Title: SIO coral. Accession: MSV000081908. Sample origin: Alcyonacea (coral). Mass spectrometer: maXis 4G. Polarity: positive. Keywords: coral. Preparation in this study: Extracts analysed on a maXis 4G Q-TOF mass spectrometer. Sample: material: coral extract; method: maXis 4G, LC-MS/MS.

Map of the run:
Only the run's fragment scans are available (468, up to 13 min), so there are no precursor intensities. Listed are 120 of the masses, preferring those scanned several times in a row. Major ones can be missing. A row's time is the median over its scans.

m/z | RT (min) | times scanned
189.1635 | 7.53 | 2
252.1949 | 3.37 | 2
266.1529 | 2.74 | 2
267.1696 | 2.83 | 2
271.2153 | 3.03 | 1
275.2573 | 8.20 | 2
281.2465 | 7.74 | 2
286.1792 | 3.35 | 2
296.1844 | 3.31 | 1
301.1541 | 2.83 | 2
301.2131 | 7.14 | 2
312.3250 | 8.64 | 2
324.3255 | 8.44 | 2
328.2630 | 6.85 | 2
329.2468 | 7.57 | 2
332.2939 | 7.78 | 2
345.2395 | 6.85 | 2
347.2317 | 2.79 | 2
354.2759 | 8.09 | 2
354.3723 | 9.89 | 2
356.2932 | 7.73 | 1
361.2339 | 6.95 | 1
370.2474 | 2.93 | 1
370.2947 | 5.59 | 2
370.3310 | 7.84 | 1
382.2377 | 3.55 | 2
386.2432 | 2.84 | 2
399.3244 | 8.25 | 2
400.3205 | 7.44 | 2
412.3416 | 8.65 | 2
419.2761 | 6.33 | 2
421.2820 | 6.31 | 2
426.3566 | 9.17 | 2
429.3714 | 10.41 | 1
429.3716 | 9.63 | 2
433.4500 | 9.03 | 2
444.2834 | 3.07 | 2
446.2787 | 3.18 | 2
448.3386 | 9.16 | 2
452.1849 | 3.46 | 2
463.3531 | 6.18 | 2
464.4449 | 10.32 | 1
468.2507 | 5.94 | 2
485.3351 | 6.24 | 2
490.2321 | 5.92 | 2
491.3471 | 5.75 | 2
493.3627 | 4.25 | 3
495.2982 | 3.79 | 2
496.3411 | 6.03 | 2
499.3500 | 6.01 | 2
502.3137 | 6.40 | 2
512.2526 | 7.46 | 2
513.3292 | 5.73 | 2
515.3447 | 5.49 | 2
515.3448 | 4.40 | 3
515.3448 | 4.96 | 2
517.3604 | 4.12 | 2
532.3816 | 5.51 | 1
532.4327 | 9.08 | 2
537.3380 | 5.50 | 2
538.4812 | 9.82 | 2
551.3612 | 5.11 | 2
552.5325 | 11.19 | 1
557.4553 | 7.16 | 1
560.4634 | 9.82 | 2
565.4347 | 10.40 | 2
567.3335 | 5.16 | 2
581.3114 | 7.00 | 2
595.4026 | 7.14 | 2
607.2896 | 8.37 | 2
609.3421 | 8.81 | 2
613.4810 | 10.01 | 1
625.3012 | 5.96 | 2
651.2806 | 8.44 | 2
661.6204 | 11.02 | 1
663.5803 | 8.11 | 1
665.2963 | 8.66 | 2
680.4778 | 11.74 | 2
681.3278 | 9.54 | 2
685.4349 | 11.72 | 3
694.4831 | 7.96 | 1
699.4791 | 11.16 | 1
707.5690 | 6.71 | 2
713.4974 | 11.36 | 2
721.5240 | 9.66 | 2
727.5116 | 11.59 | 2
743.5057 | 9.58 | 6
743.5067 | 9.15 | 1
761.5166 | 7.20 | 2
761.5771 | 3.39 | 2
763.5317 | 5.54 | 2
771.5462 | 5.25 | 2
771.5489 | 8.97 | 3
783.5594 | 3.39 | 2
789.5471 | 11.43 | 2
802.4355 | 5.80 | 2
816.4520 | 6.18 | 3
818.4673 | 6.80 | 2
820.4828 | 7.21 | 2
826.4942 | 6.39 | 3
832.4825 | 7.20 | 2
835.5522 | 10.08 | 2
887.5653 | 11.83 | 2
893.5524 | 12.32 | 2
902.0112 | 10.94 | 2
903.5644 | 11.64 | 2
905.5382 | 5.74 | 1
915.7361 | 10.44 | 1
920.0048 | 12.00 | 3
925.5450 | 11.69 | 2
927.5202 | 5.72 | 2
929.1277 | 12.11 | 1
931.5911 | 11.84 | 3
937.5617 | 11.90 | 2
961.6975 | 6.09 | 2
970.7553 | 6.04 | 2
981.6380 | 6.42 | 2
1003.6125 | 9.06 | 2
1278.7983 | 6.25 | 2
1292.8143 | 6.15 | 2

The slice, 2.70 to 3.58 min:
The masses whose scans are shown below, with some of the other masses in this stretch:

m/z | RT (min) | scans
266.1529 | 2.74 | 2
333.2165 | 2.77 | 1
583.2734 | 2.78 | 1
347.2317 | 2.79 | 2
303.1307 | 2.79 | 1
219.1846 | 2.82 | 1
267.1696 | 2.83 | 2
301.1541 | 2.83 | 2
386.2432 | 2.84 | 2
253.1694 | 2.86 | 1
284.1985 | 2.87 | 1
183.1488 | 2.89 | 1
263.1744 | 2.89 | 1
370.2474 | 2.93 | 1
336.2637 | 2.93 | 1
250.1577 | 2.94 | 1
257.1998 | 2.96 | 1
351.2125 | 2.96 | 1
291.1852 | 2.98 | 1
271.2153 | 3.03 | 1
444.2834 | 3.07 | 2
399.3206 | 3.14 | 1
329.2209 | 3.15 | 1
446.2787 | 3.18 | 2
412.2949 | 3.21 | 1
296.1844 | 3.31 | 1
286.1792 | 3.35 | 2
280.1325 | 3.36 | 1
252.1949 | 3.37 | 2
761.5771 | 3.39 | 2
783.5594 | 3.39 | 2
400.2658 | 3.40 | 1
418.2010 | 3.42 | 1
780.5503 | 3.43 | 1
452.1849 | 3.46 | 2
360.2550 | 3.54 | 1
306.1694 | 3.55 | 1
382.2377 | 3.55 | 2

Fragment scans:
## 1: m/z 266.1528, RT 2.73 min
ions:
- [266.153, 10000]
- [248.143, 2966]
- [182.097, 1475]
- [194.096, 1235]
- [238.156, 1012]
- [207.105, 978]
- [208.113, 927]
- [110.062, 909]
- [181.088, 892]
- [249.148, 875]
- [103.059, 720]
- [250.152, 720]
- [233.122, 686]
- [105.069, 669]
C18H20NO+; most likely C18H19NO as [M+H]+. No structure assigned.

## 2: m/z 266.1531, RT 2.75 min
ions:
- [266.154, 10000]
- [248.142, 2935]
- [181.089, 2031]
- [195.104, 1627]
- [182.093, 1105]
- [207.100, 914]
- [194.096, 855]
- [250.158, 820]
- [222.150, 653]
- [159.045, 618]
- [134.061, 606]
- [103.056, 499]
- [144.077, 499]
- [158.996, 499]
C18H20NO+; most likely C18H19NO as [M+H]+. No structure assigned.

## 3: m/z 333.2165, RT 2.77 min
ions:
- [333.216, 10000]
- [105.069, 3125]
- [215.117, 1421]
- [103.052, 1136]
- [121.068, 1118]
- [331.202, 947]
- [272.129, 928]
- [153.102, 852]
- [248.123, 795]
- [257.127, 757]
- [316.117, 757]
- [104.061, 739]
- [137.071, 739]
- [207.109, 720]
C19H29N2O3+; most likely C19H28N2O3 as [M+H]+. No structure assigned.

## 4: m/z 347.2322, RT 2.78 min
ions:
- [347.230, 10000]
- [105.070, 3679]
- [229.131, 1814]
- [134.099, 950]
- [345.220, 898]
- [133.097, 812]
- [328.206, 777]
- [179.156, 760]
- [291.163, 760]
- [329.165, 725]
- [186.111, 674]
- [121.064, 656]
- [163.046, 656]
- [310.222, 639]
Small ions: 133.097 C5H13N2O2+, 105.070 C8H9+.

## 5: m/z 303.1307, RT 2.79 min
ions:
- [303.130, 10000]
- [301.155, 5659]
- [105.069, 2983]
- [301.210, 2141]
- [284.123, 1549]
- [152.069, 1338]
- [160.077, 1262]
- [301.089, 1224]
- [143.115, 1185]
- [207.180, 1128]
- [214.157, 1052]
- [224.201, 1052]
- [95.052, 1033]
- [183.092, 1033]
Small ions: 105.069 C8H9+.

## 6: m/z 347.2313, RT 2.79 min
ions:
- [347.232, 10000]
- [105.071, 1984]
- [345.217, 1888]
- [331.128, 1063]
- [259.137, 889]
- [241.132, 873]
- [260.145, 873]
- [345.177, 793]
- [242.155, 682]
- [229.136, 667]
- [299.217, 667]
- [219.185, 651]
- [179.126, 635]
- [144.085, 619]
No confident match or formula.

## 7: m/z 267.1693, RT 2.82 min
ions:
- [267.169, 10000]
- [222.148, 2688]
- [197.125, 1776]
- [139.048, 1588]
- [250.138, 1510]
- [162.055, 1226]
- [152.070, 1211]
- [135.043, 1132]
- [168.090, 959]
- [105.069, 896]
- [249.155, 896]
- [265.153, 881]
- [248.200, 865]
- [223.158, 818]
Best ion formula, uncertain: C14H23N2O3+.

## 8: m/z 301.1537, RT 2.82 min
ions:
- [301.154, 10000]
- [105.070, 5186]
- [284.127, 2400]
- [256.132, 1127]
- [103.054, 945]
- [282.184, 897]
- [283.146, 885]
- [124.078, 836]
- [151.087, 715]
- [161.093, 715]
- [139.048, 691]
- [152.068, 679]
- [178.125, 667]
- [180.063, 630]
C17H21N2O3+; most likely C17H20N2O3 as [M+H]+. No structure assigned. Estimated probability 0.84.
Assigned peaks: 103.054 C8H7+; 105.070 C8H9+; 256.132 C16H18NO2+ loss of CH3NO; 284.127 C17H18NO3+ loss of NH3; 301.154 precursor

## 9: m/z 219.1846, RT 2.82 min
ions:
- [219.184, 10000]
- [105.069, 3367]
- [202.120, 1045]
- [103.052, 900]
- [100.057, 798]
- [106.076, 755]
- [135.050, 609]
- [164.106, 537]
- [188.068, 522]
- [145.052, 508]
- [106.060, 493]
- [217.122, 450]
The ion is C14H23N2+. A better scan would help confirm this.

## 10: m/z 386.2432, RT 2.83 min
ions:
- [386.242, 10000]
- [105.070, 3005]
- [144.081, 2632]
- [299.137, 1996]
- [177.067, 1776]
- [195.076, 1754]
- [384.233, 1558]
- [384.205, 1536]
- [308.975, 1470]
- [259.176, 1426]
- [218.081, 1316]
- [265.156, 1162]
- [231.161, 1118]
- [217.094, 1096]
Candidate ion formulas, none certain: C22H32N3O3+, score 0.13. Small ions: 144.081 C10H10N+, 105.070 C8H9+.

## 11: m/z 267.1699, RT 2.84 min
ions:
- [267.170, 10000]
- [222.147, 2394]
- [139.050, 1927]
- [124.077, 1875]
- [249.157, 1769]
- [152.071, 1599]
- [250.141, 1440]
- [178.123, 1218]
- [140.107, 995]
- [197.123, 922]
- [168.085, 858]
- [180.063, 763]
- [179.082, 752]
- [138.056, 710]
C14H23N2O3+; most likely C14H22N2O3 as [M+H]+. No structure assigned.

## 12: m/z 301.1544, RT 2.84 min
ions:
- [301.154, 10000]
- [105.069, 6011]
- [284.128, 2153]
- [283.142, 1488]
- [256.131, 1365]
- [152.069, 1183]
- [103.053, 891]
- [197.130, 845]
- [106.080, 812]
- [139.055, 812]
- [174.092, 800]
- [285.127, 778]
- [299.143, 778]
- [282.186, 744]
C17H21N2O3+; most likely C17H20N2O3 as [M+H]+. No structure assigned. Estimated probability 0.80.
Assigned peaks: 105.069 C8H9+; 174.092 C11H12NO+; 256.131 C16H18NO2+ loss of CH3NO; 283.142 C17H19N2O2+ loss of H2O; 284.128 C17H18NO3+ loss of NH3; 301.154 precursor

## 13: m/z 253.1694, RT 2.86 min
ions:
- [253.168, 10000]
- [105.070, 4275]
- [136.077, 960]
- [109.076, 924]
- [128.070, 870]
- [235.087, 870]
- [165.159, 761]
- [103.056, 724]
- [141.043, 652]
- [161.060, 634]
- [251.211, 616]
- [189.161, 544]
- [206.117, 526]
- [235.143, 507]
C17H21N2+; most likely C17H20N2 as [M+H]+. No structure assigned.

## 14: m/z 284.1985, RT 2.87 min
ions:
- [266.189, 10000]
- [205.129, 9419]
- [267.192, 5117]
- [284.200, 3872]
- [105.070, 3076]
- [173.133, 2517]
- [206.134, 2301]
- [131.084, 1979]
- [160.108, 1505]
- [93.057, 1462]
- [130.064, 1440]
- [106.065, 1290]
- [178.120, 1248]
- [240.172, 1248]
Best ion formula, uncertain: C17H27NNaO+.

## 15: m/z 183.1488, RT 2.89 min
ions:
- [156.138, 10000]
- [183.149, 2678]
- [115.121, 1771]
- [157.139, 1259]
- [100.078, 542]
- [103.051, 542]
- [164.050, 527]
C10H19N2O+; most likely C10H18N2O as [M+H]+. No structure assigned. A better scan would help confirm this. Estimated probability 0.87.
Assigned peaks: 156.138 C9H18NO+ loss of HCN; 183.149 precursor

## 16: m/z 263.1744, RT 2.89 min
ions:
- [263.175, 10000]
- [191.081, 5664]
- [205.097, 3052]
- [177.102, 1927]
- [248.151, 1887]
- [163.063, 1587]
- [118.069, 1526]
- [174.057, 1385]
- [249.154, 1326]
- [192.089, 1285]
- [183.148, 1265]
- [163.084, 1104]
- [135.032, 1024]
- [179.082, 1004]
Best ion formula, uncertain: C15H23N2O2+. Estimated probability 0.63.
Assigned peaks: 163.063 C9H9NO2+•; 177.102 C10H13N2O+ loss of C5H10O; 183.148 C10H19N2O+ loss of C5H4O; 191.081 C10H11N2O2+ loss of C5H12; 192.089 C10H12N2O2+•; 205.097 C11H13N2O2+ loss of C4H10; 248.151 C14H20N2O2+•; 263.175 precursor
Ranked candidates for C15H22N2O2 [M+H]+: 10% 2-hexyl-5,6-dimethoxy-1H-benzimidazole, CCCCCCc1nc2cc(OC)c(OC)cc2[nH]1; 90% other

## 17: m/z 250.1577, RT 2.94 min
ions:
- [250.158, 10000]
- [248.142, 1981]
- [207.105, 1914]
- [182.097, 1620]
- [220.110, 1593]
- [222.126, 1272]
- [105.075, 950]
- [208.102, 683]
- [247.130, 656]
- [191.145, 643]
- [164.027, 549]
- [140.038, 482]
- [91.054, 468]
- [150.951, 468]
Mass differences fit C2H4 to 222.126. Small ions: 91.054 C7H7+. Possible markers: 91.054 (benzyl or tropylium).

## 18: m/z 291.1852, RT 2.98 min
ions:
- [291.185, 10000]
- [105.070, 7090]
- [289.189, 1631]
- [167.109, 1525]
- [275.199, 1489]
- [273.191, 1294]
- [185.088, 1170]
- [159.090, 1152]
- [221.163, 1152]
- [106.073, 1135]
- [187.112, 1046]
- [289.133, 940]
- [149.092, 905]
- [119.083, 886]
Best ion formula, uncertain: C20H23N2+.

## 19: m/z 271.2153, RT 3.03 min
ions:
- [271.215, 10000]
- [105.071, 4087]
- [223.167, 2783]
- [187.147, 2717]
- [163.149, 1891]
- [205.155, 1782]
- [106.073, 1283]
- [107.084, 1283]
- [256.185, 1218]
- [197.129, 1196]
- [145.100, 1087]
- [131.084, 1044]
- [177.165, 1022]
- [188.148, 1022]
Small ions: 145.100 C11H13+.

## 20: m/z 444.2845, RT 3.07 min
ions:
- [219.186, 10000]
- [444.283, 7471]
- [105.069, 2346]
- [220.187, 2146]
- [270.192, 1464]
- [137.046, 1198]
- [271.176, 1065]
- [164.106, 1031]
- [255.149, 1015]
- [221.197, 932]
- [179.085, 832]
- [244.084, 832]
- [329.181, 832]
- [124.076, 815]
Small ions: 124.076 C7H10NO+, 105.069 C8H9+.

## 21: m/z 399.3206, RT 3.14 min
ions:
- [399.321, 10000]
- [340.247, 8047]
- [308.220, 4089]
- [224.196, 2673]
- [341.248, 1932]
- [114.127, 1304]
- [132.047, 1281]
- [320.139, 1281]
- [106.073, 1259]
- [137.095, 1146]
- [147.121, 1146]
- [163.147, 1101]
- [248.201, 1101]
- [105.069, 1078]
Mass differences fit C3H9N to 340.247. Small ions: 163.147 C12H19+, 114.127 C7H16N+, 105.069 C8H9+.

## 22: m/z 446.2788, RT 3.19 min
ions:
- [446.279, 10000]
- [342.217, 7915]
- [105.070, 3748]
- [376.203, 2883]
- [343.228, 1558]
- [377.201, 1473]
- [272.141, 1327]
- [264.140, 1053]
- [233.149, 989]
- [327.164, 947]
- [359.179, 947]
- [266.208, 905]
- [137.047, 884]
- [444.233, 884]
Small ions: 105.070 C8H9+.

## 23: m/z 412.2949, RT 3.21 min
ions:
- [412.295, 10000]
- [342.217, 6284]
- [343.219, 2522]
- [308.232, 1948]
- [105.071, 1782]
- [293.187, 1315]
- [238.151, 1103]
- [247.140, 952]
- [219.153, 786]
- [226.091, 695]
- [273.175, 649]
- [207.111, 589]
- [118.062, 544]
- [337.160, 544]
Best ion formula, uncertain: C25H38N3O2+. Estimated probability 0.69.
Assigned peaks: 293.187 C19H23N3+•; 308.232 C17H30N3O2+; 342.217 C20H28N3O2+ loss of C5H10; 412.295 precursor

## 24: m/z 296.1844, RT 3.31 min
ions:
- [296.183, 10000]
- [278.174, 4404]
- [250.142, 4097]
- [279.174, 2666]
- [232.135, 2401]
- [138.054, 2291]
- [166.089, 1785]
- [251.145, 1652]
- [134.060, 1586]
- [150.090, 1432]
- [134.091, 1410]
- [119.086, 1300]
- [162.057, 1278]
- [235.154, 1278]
Best ion formula, uncertain: C16H26NO4+.

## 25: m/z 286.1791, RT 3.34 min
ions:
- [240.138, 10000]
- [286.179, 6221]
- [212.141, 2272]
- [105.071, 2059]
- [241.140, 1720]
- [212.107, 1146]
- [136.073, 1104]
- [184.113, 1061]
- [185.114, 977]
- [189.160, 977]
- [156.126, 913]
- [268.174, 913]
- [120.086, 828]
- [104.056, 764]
Best ion formula, uncertain: C18H24NO2+. Estimated probability 0.66.
Assigned peaks: 212.107 C14H14NO+ loss of C4H10O; 240.138 C16H18NO+ loss of C2H6O; 286.179 precursor

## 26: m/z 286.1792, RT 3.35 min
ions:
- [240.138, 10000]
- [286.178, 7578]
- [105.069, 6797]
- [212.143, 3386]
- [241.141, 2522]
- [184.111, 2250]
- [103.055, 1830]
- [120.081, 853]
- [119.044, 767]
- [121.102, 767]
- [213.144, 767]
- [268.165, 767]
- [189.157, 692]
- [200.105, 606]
C18H24NO2+; most likely C18H23NO2 as [M+H]+. No structure assigned. Estimated probability 0.79.
Assigned peaks: 103.055 C8H7+; 105.069 C8H9+; 120.081 C8H10N+; 184.111 C13H14N+; 200.105 C13H14NO+ loss of C5H10O; 212.143 C15H18N+ loss of C3H6O2; 240.138 C16H18NO+ loss of C2H6O; 286.178 precursor

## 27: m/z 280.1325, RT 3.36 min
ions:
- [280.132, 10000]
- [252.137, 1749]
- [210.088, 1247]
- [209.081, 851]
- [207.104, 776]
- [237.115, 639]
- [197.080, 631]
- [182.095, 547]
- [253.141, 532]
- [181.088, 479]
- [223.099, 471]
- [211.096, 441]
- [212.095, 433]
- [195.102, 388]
Best ion formula, uncertain: C18H18NO2+.

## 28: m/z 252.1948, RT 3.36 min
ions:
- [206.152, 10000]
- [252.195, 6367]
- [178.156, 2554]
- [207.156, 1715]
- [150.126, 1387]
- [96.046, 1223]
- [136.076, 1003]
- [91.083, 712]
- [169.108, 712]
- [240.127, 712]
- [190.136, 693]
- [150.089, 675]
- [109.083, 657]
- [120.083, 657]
Best ion formula, uncertain: C15H26NO2+.

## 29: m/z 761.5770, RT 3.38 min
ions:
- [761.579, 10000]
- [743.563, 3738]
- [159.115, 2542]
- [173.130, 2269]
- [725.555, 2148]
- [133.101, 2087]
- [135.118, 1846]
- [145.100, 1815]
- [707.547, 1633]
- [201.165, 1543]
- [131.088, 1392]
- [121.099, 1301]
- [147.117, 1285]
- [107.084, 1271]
C42H81O11+; most likely C42H80O11 as [M+H]+. No structure assigned.

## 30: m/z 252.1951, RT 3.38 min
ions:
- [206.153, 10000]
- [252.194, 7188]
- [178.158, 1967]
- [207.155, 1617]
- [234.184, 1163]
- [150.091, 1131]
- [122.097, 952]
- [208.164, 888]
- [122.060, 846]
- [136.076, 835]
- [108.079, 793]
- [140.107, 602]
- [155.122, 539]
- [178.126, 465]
The ion is C15H26NO2+. Estimated probability 0.98.
Assigned peaks: 122.060 C7H8NO+; 122.097 C8H12N+; 140.107 C8H14NO+; 150.091 C9H12NO+; 178.158 C12H20N+ loss of C3H6O2; 206.153 C13H20NO+ loss of C2H6O; 234.184 C15H24NO+ loss of H2O; 252.194 precursor

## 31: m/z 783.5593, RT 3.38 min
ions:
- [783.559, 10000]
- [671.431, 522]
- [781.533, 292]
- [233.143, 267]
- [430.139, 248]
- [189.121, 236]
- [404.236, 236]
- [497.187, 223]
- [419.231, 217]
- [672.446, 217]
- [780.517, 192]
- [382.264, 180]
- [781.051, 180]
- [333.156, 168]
Elutes with scan 29, and the two masses fit one molecule, C42H80O11, as [M+H]+ there and [M+Na]+ here. The ion is then C42H80NaO11+.

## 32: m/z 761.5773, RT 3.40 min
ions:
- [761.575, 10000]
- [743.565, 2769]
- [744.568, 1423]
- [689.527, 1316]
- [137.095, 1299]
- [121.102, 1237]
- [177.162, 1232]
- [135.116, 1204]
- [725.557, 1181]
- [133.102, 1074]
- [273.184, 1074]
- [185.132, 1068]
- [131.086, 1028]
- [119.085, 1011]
C42H81O11+; most likely C42H80O11 as [M+H]+. No structure assigned. Estimated probability 0.77.
Assigned peaks: 119.085 C9H11+; 131.086 C10H11+; 133.102 C10H13+; 135.116 C10H15+; 137.095 C9H13O+; 185.132 C14H17+; 273.184 C18H25O2+; 725.557 C42H77O9+ loss of 2 H2O; 743.565 C42H79O10+ loss of H2O; 761.575 precursor
Ranked candidates for C42H80O11 [M+H]+: 12% Caylobolide B, CCCCC(C)C1CC(O)CCCC(O)CC(O)CC(O)CCCC(O)CCCC(O)CCCC(O)CCCC(O)CC(O)CCCC(C)=CC(=O)O1; 88% other

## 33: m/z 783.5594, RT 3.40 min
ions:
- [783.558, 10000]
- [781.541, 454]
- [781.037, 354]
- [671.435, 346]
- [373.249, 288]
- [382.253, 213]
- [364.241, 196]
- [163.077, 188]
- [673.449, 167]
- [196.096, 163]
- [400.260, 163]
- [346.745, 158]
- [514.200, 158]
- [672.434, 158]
Appears at about the same time as scan 29, and the two masses fit one molecule, C42H80O11, as [M+H]+ there and [M+Na]+ here. So this ion is probably C42H80NaO11+.

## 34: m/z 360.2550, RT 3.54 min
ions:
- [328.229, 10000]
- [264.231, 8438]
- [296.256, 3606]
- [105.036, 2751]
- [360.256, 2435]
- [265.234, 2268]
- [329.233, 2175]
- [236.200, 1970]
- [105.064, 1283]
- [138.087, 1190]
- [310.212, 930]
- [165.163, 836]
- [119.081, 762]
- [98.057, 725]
Candidate ion formulas, none certain: C19H38NO3S+, score 0.51. The first would be C19H37NO3S as [M+H]+. If C19H38NO3S+: fragments: 328.229 C18H34NO2S+, 296.256 C18H34NO2+, 264.231 C17H30NO+, 236.200 C15H26NO+, 165.163 C12H21+, 105.036 C4H9OS+. Mass differences fit CH4O to 328.229.

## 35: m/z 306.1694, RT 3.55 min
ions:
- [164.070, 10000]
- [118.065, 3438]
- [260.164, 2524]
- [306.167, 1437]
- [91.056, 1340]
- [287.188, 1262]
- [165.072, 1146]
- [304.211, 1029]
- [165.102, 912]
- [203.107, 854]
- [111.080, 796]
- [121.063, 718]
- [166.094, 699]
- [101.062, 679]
Candidate ion formulas, none certain: C17H24NO4+, score 0.69. The first would be C17H23NO4 as [M+H]+. If C17H24NO4+: fragments: 260.164 C16H22NO2+, 164.070 C9H10NO2+, 118.065 C8H8N+, 111.080 C7H11O+. Mass differences fit CH2O2 to 260.164.

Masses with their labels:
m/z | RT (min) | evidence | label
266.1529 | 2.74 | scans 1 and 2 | probably C18H19NO [M+H]+
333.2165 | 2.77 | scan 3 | probably C19H28N2O3 [M+H]+
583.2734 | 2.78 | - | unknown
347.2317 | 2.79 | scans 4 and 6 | unknown
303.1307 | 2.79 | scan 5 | unknown
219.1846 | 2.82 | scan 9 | probably C14H23N2+
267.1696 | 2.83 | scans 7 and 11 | probably C14H22N2O3 [M+H]+
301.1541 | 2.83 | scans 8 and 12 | probably C17H20N2O3 [M+H]+
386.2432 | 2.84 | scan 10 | unknown
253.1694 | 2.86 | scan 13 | probably C17H20N2 [M+H]+
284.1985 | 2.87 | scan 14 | tentatively C17H27NNaO+
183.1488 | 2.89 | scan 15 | probably C10H18N2O [M+H]+
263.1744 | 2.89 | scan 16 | tentatively C15H23N2O2+
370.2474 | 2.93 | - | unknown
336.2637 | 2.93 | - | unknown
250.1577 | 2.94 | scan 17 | unknown
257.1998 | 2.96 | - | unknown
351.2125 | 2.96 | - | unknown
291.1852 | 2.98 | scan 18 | tentatively C20H23N2+
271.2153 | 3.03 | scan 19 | unknown
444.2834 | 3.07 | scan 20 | unknown
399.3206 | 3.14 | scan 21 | unknown
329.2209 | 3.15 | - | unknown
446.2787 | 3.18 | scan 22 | unknown
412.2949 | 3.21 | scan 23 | tentatively C25H38N3O2+
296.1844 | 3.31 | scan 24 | tentatively C16H26NO4+
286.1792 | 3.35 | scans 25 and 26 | probably C18H23NO2 [M+H]+
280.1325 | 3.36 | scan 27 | tentatively C18H18NO2+
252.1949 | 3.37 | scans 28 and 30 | tentatively C15H26NO2+
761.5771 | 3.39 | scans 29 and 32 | probably C42H80O11 [M+H]+
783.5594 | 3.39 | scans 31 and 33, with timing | probably [M+Na]+ of the molecule that gives 761.5771 (C42H80O11)
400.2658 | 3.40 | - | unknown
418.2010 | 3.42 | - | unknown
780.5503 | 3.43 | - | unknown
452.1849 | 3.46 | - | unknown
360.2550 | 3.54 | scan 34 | unknown
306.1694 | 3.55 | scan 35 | unknown
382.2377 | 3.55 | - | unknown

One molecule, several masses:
- At 3.39 min, 2 masses probably come from one molecule, C42H80O11: 761.5771 [M+H]+ and 783.5594 [M+Na]+.